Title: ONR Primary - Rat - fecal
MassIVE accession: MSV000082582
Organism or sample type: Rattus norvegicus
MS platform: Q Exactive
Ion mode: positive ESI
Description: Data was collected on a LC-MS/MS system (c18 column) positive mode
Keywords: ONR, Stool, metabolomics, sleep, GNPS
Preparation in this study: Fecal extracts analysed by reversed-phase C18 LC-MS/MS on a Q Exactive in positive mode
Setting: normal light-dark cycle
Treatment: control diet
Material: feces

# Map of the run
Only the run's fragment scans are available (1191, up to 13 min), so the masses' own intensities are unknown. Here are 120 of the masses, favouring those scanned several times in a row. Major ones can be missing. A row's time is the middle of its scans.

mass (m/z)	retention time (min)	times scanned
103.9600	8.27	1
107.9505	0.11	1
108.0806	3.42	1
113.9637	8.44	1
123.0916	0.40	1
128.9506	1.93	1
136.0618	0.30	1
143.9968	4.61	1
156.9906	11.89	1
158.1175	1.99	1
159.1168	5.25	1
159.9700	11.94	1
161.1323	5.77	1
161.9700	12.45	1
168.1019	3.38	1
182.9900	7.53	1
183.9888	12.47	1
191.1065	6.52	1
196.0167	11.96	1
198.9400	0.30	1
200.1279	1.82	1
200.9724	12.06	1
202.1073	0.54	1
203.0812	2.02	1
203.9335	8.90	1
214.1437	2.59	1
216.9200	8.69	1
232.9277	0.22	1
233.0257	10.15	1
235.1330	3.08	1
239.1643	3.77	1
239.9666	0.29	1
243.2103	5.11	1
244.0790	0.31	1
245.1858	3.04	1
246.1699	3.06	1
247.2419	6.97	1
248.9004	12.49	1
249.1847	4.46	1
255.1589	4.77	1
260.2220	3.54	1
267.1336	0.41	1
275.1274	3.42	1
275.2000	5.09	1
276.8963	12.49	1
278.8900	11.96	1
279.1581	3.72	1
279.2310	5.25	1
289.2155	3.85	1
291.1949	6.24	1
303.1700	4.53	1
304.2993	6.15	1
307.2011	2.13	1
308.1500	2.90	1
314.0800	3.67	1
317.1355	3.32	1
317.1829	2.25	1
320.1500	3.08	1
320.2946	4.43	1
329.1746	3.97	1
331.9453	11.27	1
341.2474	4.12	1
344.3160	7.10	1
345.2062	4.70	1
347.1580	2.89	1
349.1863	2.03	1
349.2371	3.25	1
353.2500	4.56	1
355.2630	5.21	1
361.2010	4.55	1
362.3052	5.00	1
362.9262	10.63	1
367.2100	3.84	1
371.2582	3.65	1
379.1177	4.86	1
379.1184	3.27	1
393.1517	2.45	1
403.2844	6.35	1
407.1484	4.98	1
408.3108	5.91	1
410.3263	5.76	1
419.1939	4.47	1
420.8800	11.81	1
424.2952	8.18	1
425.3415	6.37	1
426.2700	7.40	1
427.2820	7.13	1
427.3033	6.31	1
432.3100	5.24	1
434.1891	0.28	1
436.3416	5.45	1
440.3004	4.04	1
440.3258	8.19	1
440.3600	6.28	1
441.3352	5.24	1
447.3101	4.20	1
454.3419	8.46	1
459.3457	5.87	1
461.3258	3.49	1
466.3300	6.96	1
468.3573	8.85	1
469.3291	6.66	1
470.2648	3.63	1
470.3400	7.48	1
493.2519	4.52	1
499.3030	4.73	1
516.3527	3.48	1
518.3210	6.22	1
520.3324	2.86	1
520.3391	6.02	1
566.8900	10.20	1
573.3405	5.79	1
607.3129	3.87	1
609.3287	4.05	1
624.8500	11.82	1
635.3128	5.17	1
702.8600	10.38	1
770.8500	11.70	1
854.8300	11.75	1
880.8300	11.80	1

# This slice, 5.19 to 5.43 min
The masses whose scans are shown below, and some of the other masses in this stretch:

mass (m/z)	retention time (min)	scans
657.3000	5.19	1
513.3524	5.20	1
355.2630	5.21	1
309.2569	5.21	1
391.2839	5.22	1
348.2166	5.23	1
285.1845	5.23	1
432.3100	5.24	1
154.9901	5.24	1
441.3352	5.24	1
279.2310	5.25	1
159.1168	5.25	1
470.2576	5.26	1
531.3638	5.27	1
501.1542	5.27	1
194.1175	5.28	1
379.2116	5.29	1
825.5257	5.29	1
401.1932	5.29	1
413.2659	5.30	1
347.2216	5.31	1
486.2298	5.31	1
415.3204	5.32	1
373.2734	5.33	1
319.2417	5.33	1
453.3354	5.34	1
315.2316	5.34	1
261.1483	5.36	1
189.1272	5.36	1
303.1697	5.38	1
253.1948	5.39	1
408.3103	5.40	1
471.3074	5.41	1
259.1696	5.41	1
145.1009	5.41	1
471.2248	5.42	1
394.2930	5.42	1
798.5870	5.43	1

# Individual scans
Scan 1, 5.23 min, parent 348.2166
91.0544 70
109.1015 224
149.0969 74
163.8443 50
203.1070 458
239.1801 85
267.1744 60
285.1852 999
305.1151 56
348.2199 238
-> Ion formula C20H30NO4+; adduct and structure open. (p = 1.00).
Fragment ions:
- 348.2199 C20H30NO4+ precursor
- 285.1852 C19H25O2+ loss of CH5NO2
- 267.1744 C19H23O+
- 239.1801 C18H23+
- 203.1070 C13H15O2+
- 149.0969 C10H13O+
- 109.1015 C8H13+
- 91.0544 C7H7+

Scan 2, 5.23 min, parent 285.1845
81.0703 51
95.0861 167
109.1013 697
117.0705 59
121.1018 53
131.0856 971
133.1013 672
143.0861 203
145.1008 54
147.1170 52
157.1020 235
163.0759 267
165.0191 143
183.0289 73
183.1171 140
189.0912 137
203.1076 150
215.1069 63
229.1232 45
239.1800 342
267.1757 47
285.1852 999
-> Ion formula C19H25O2+; adduct and structure open. (p = 1.00).
Fragment ions:
- 285.1852 C19H25O2+ precursor
- 267.1757 C19H23O+ loss of H2O
- 239.1800 C18H23+ loss of CH2O2
- 229.1232 C15H17O2+ loss of C4H8
- 215.1069 C14H15O2+ loss of C5H10
- 203.1076 C13H15O2+ loss of C6H10
- 189.0912 C12H13O2+ loss of C7H12
- 183.1171 C14H15+
- 163.0759 C10H11O2+
- 157.1020 C12H13+
- 147.1170 C11H15+
- 145.1008 C11H13+
- 143.0861 C11H11+
- 133.1013 C10H13+
- 131.0856 C10H11+
- 121.1018 C9H13+
- 117.0705 C9H9+
- 109.1013 C8H13+
- 95.0861 C7H11+
- 81.0703 C6H9+

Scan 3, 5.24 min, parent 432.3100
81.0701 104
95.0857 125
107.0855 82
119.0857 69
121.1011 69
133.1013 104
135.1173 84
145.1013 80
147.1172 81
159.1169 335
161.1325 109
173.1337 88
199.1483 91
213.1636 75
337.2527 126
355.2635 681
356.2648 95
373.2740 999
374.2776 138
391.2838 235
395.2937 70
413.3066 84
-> Ion formula C26H42NO4+; adduct and structure open. Another ion of the same compound would help confirm this. (p = 0.97).
Fragment ions:
- 391.2838 C24H39O4+ loss of C2H3N
- 373.2740 C24H37O3+ loss of C2H5NO
- 355.2635 C24H35O2+ loss of C2H7NO2
- 337.2527 C24H33O+
- 213.1636 C16H21+
- 199.1483 C15H19+
- 173.1337 C13H17+
- 161.1325 C12H17+
- 159.1169 C12H15+
- 147.1172 C11H15+
- 145.1013 C11H13+
- 135.1173 C10H15+
- 133.1013 C10H13+
- 121.1011 C9H13+
- 119.0857 C9H11+
- 107.0855 C8H11+
- 95.0857 C7H11+
- 81.0701 C6H9+

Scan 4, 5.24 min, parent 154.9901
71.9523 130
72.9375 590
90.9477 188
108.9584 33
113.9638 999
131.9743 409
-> Reads as inorganic or metal-containing ion. (p = 0.80)

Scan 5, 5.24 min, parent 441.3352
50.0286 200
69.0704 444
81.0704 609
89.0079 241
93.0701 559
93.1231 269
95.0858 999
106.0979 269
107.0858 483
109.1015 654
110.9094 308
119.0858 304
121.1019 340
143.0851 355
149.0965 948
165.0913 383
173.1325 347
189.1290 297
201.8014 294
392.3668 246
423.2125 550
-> Best ion formula, uncertain: C29H45O3+. (p = 0.89).
Structure candidates for C29H44O3 [M+H]+, most likely first:
- Vatiquinone, CC(C)=CCCC(C)=CCCC(C)=CCCC(C)(O)CCC1=C(C)C(=O)C(C)=C(C)C1=O: 32%
- other: 68%
Fragment ions:
- 173.1325 C13H17+
- 165.0913 C10H13O2+
- 149.0965 C10H13O+
- 143.0851 C11H11+
- 121.1019 C9H13+
- 119.0858 C9H11+
- 109.1015 C8H13+
- 107.0858 C8H11+
- 95.0858 C7H11+
- 93.0701 C7H9+
- 81.0704 C6H9+
- 69.0704 C5H9+

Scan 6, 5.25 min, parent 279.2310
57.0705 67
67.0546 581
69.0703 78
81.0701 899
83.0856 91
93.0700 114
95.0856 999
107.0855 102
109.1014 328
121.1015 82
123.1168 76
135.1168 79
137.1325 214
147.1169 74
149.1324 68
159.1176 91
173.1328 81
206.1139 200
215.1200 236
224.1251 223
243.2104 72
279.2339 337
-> Ion formula C18H31O2+; adduct and structure open. (p = 1.00). Likely class: Fatty Acyls.
Fragment ions:
- 279.2339 C18H31O2+ precursor
- 243.2104 C18H27+ loss of 2 H2O
- 149.1324 C11H17+
- 147.1169 C11H15+
- 137.1325 C10H17+
- 135.1168 C10H15+
- 123.1168 C9H15+
- 121.1015 C9H13+
- 109.1014 C8H13+
- 107.0855 C8H11+
- 95.0856 C7H11+
- 93.0700 C7H9+
- 83.0856 C6H11+
- 81.0701 C6H9+
- 69.0703 C5H9+
- 67.0546 C5H7+
- 57.0705 C4H9+

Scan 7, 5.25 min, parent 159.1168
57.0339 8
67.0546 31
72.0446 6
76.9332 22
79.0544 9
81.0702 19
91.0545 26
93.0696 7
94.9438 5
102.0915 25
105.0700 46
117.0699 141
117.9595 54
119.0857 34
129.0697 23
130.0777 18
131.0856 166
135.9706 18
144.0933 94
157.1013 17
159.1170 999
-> Ion formula C12H15+; adduct and structure open. Possibly formed in the source. (p = 1.00).
Fragment ions:
- 159.1170 C12H15+ precursor
- 144.0933 C11H12+•
- 131.0856 C10H11+ loss of C2H4
- 130.0777 C10H10+•
- 129.0697 C10H9+ loss of C2H6
- 119.0857 C9H11+ loss of C3H4
- 117.0699 C9H9+ loss of C3H6
- 105.0700 C8H9+ loss of C4H6
- 93.0696 C7H9+ loss of C5H6
- 91.0545 C7H7+ loss of C5H8
- 81.0702 C6H9+ loss of C6H6
- 79.0544 C6H7+ loss of C6H8
- 67.0546 C5H7+ loss of C7H8

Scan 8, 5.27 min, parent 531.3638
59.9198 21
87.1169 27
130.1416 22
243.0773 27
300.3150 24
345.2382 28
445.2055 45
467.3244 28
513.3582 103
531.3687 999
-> Ion formula C30H52NaO6+; adduct and structure open. This scan alone may not settle the call.

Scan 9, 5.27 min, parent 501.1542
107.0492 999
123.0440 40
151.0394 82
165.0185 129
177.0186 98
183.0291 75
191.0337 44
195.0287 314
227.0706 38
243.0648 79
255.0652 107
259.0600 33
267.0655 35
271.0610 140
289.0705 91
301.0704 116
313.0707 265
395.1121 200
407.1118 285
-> C29H25O8+; most likely C29H24O8 as [M+H]+. No structure assigned. (p = 0.97).
Structure candidates for C29H24O8 [M+H]+, most likely first:
- gericudranin D, O=C1c2c(O)c(Cc3ccc(O)cc3)c(O)c(Cc3ccc(O)cc3)c2OC(c2ccc(O)cc2)C1O: 13%
- other: 87%
Fragment ions:
- 407.1118 C23H19O7+ loss of C6H6O
- 395.1121 C22H19O7+
- 313.0707 C17H13O6+
- 301.0704 C16H13O6+
- 289.0705 C15H13O6+
- 271.0610 C15H11O5+
- 255.0652 C15H11O4+
- 243.0648 C14H11O4+
- 195.0287 C9H7O5+
- 191.0337 C10H7O4+
- 183.0291 C8H7O5+
- 177.0186 C9H5O4+
- 165.0185 C8H5O4+
- 151.0394 C8H7O3+
- 123.0440 C7H7O2+
- 107.0492 C7H7O+

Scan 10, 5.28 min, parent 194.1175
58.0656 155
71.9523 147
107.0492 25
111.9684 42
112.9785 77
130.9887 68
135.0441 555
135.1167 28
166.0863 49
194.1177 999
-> C11H16NO2+; most likely C11H16NO2 as [M]+. No structure assigned. (p = 0.81).
Structure candidates for C11H16NO2 [M]+, most likely first:
- (4-carboxyphenyl)methyl-trimethylazanium, C[N+](C)(C)Cc1ccc(C(=O)O)cc1: 48%
- (3-carboxyphenyl)methyl-trimethylazanium, C[N+](C)(C)Cc1cccc(C(=O)O)c1: 3%
- other: 49%
Fragment ions:
- 194.1177 C11H16NO2+ precursor
- 166.0863 C9H12NO2+ loss of C2H4
- 135.1167 C10H15+ loss of CHNO2
- 135.0441 C8H7O2+ loss of C3H9N
- 107.0492 C7H7O+ loss of C4H9NO
- 58.0656 C3H8N+

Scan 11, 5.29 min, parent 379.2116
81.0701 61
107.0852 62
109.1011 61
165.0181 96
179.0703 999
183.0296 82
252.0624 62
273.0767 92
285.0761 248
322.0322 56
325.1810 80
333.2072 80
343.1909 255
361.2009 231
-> Ion formula C21H31O6+; adduct and structure open. (p = 0.98).
Fragment ions:
- 361.2009 C21H29O5+ loss of H2O
- 343.1909 C21H27O4+ loss of 2 H2O
- 333.2072 C20H29O4+ loss of CH2O2
- 325.1810 C21H25O3+ loss of 3 H2O
- 183.0296 C8H7O5+
- 179.0703 C10H11O3+
- 165.0181 C8H5O4+
- 109.1011 C8H13+
- 107.0852 C8H11+
- 81.0701 C6H9+

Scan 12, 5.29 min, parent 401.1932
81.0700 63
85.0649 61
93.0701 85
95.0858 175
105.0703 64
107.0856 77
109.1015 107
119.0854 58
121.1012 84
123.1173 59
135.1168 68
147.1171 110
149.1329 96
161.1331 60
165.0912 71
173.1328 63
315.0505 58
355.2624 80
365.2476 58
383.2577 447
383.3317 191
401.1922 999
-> Best ion formula, uncertain: C21H30NaO6+. (p = 0.53).
Fragment ions:
- 401.1922 C21H30NaO6+ precursor
- 173.1328 C13H17+
- 165.0912 C10H13O2+
- 161.1331 C12H17+
- 149.1329 C11H17+
- 147.1171 C11H15+
- 135.1168 C10H15+
- 123.1173 C9H15+
- 121.1012 C9H13+
- 119.0854 C9H11+
- 109.1015 C8H13+
- 107.0856 C8H11+
- 105.0703 C8H9+
- 95.0858 C7H11+
- 93.0701 C7H9+
- 85.0649 C5H9O+
- 81.0700 C6H9+

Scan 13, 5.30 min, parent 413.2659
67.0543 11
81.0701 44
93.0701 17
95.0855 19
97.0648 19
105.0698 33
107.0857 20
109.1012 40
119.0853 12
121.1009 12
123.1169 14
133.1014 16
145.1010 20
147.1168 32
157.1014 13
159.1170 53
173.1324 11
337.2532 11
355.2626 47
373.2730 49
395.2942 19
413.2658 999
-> C24H38NaO4+; most likely C24H38O4 as [M+Na]+. No structure assigned. (p = 0.93).
Structure candidates for C24H38O4 [M+Na]+, most likely first:
- Apocholic acid, CC(CCC(=O)O)C1CCC2=C3CCC4CC(O)CCC4(C)C3CC(O)C21C: 21%
- 3a,7k-chenodeoxy-cholic-acid, CC(CCC(=O)O)C1CCC2C3C(=O)CC4CC(O)CCC4(C)C3CCC12C: 19%
- 6beta-Hydroxy-3-oxo-5beta-cholan-24-oic Acid, CC(CCC(=O)O)C1CCC2C3CC(O)C4CC(=O)CCC4(C)C3CCC12C: 6%
- 3beta-Hydroxy-11-oxo-5beta-cholan-24-oic Acid, CC(CCC(=O)O)C1CCC2C3CCC4CC(O)CCC4(C)C3C(=O)CC12C: 6%
- other: 48%
Fragment ions:
- 413.2658 C24H38NaO4+ precursor
- 337.2532 C24H33O+
- 173.1324 C13H17+
- 159.1170 C12H15+
- 157.1014 C12H13+
- 147.1168 C11H15+
- 145.1010 C11H13+
- 133.1014 C10H13+
- 123.1169 C9H15+
- 121.1009 C9H13+
- 119.0853 C9H11+
- 109.1012 C8H13+
- 107.0857 C8H11+
- 105.0698 C8H9+
- 97.0648 C6H9O+
- 95.0855 C7H11+
- 93.0701 C7H9+
- 81.0701 C6H9+
- 67.0543 C5H7+

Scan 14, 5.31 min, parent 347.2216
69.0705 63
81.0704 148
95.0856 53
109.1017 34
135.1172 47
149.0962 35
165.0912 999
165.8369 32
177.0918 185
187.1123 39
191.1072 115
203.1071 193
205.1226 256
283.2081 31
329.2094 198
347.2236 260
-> C21H31O4+; most likely C21H30O4 as [M+H]+. No structure assigned. (p = 0.95).
Structure candidates for C21H30O4 [M+H]+, most likely first:
- 7'-carboxy-alpha-tocotrienol, CC(=CCCC1(C)CCc2c(C)c(O)c(C)c(C)c2O1)CCC(=O)O: 38%
- CCOC(=O)C(C)=CCCC1(C)CCc2c(C)c(O)c(C)c(C)c2O1: 13%
- other: 49%
Fragment ions:
- 347.2236 C21H31O4+ precursor
- 205.1226 C13H17O2+
- 203.1071 C13H15O2+
- 191.1072 C12H15O2+
- 177.0918 C11H13O2+
- 165.0912 C10H13O2+
- 135.1172 C10H15+
- 95.0856 C7H11+
- 81.0704 C6H9+
- 69.0705 C5H9+

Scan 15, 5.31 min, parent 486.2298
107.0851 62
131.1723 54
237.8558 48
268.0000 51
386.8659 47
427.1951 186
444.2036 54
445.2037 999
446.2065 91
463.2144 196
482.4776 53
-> Candidate ion formulas, none certain: C27H36NO5S+, score 0.11. Fragments with one fitting formula: 107.0851 C8H11+.

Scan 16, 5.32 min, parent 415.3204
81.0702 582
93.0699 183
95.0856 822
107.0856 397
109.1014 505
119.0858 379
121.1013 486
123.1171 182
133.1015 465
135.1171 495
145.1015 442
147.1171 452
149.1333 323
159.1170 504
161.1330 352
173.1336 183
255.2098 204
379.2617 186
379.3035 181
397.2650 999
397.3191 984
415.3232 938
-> Ion formula C27H43O3+; adduct and structure open. (p = 0.95).
Fragment ions:
- 415.3232 C27H43O3+ precursor
- 255.2098 C19H27+
- 173.1336 C13H17+
- 161.1330 C12H17+
- 159.1170 C12H15+
- 149.1333 C11H17+
- 147.1171 C11H15+
- 145.1015 C11H13+
- 135.1171 C10H15+
- 133.1015 C10H13+
- 123.1171 C9H15+
- 121.1013 C9H13+
- 119.0858 C9H11+
- 109.1014 C8H13+
- 107.0856 C8H11+
- 95.0856 C7H11+
- 93.0699 C7H9+
- 81.0702 C6H9+

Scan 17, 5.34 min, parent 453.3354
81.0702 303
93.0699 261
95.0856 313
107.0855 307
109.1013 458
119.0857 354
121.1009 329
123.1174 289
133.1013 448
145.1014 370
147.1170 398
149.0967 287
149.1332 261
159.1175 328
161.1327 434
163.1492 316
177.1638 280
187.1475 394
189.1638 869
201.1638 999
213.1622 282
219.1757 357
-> Ion formula C30H45O3+; adduct and structure open. (p = 0.97).
Structure candidates, most likely first:
- CC1CCC23CCC4(C)C5(C)CCC6C(C)(C)C(=O)CCC6(C)C5C=CC4(OC2=O)C3C1C as [M+H]+: 6%
- C=C(C)C1CCC2(C(=O)O)CCC3(C)C(CCC4C5(C)CCC(=O)C(C)(C)C5C(O)CC43C)C12 as [M+H-H2O]+: 4%
- Wilforlide B, CC12CC(OC1=O)C1(C)CCC3(C)C(=CCC4C5(C)CCC(=O)C(C)(C)C5CCC43C)C1C2 as [M+H]+: 3%
- other: 87%
Fragment ions:
- 219.1757 C15H23O+
- 201.1638 C15H21+
- 189.1638 C14H21+
- 187.1475 C14H19+
- 177.1638 C13H21+
- 163.1492 C12H19+
- 161.1327 C12H17+
- 159.1175 C12H15+
- 149.1332 C11H17+
- 149.0967 C10H13O+
- 147.1170 C11H15+
- 145.1014 C11H13+
- 133.1013 C10H13+
- 123.1174 C9H15+
- 121.1009 C9H13+
- 119.0857 C9H11+
- 109.1013 C8H13+
- 107.0855 C8H11+
- 95.0856 C7H11+
- 93.0699 C7H9+
- 81.0702 C6H9+

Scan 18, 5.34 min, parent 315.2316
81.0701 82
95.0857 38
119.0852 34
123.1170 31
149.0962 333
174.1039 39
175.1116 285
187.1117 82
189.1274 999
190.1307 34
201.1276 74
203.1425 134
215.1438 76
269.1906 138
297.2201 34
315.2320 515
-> Ion formula C21H31O2+; adduct and structure open. (p = 0.98).
Fragment ions:
- 315.2320 C21H31O2+ precursor
- 269.1906 C19H25O+ loss of C2H6O
- 215.1438 C15H19O+
- 203.1425 C14H19O+
- 201.1276 C14H17O+
- 189.1274 C13H17O+
- 187.1117 C13H15O+
- 175.1116 C12H15O+
- 149.0962 C10H13O+
- 81.0701 C6H9+

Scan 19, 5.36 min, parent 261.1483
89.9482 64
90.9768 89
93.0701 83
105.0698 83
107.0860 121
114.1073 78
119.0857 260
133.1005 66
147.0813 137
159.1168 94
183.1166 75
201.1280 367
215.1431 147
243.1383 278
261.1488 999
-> Ion formula C16H21O3+; adduct and structure open. (p = 1.00).
Fragment ions:
- 261.1488 C16H21O3+ precursor
- 243.1383 C16H19O2+ loss of H2O
- 215.1431 C15H19O+ loss of CH2O2
- 201.1280 C14H17O+ loss of C2H4O2
- 183.1166 C14H15+ loss of C2H6O3
- 159.1168 C12H15+
- 147.0813 C10H11O+
- 133.1005 C10H13+
- 119.0857 C9H11+
- 107.0860 C8H11+
- 105.0698 C8H9+
- 93.0701 C7H9+

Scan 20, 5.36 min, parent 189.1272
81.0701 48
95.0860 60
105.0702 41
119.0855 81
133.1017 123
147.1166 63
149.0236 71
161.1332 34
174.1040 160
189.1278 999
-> Ion formula C13H17O+; adduct and structure open. (p = 0.99).
Fragment ions:
- 189.1278 C13H17O+ precursor
- 174.1040 C12H14O+•
- 161.1332 C12H17+ loss of CO
- 147.1166 C11H15+ loss of C2H2O
- 133.1017 C10H13+ loss of C3H4O
- 119.0855 C9H11+ loss of C4H6O
- 105.0702 C8H9+ loss of C5H8O
- 95.0860 C7H11+ loss of C6H6O
- 81.0701 C6H9+

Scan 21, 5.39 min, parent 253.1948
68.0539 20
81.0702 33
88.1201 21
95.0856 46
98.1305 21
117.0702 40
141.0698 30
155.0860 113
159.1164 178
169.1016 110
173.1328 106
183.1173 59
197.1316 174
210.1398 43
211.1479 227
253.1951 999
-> Ion formula C19H25+; adduct and structure open. (p = 1.00).
Fragment ions:
- 253.1951 C19H25+ precursor
- 211.1479 C16H19+ loss of C3H6
- 210.1398 C16H18+•
- 183.1173 C14H15+ loss of C5H10
- 173.1328 C13H17+ loss of C6H8
- 169.1016 C13H13+ loss of C6H12
- 159.1164 C12H15+ loss of C7H10
- 155.0860 C12H11+ loss of C7H14
- 141.0698 C11H9+
- 117.0702 C9H9+
- 95.0856 C7H11+
- 81.0702 C6H9+

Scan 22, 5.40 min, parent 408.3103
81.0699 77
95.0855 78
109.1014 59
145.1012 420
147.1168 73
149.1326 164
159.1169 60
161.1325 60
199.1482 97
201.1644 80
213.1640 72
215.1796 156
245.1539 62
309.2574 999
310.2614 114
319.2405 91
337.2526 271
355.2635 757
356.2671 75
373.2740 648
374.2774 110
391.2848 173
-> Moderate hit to 12-Ketolithocholic acid, CC(CCC(=O)O)C1CCC2C3CCC4CC(O)CCC4(C)C3CC(=O)C12C; C24H38O4 as [M+NH4]+. The formula is firmer than the structure.
Fragment ions:
- 391.2848 C24H39O4+ loss of NH3
- 373.2740 C24H37O3+ loss of H2O + NH3
- 355.2635 C24H35O2+ loss of 2 H2O + NH3
- 337.2526 C24H33O+
- 309.2574 C23H33+
- 215.1796 C16H23+
- 213.1640 C16H21+
- 201.1644 C15H21+
- 199.1482 C15H19+
- 161.1325 C12H17+
- 159.1169 C12H15+
- 149.1326 C11H17+
- 147.1168 C11H15+
- 145.1012 C11H13+
- 109.1014 C8H13+
- 95.0855 C7H11+
- 81.0699 C6H9+

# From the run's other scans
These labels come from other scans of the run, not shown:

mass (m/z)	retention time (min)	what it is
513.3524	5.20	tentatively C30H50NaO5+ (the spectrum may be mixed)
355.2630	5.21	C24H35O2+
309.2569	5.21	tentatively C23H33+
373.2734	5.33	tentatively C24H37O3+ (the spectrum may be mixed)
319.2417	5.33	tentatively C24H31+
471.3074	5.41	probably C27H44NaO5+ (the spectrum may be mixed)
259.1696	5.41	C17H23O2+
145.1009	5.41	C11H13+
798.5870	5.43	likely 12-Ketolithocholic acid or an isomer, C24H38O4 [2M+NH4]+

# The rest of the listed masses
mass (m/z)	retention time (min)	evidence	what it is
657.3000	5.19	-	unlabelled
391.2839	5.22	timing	probably [M+H]+ of the molecule that gives 413.2659 (C24H38O4)
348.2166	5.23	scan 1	C20H30NO4+
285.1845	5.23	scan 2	C19H25O2+
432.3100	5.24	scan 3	probably C26H42NO4+
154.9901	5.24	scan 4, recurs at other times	probably an inorganic or metal-containing ion (perhaps background, or a peak's tail)
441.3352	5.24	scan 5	tentatively C29H45O3+
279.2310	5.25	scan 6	C18H31O2+
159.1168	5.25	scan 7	C12H15+
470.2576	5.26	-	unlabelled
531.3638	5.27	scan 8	probably C30H52NaO6+
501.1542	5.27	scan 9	probably C29H24O8 [M+H]+
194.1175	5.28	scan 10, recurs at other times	probably C11H16NO2 [M]+ (perhaps background, or a peak's tail)
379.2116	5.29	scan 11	C21H31O6+
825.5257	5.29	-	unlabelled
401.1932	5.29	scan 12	tentatively C21H30NaO6+
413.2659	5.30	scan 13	probably C24H38O4 [M+Na]+
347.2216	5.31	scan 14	probably C21H30O4 [M+H]+
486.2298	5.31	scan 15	unlabelled
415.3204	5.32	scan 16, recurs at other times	C27H43O3+ (perhaps background, or a peak's tail)
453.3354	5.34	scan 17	C30H45O3+
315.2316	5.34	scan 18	C21H31O2+
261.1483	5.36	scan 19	C16H21O3+
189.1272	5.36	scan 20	C13H17O+
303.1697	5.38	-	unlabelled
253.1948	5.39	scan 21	C19H25+
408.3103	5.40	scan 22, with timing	probably [M+NH4]+ of the molecule that gives 798.5870 (likely 12-Ketolithocholic acid or an isomer)
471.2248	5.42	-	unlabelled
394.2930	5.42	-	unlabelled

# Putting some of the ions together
- At 5.30 min, 2 masses probably come from one molecule, C24H38O4: 413.2659 [M+Na]+ and 391.2839 [M+H]+.
- At 5.43 min, 2 masses probably come from one molecule, likely 12-Ketolithocholic acid or an isomer (C24H38O4): 798.5870 [2M+NH4]+ and 408.3103 [M+NH4]+.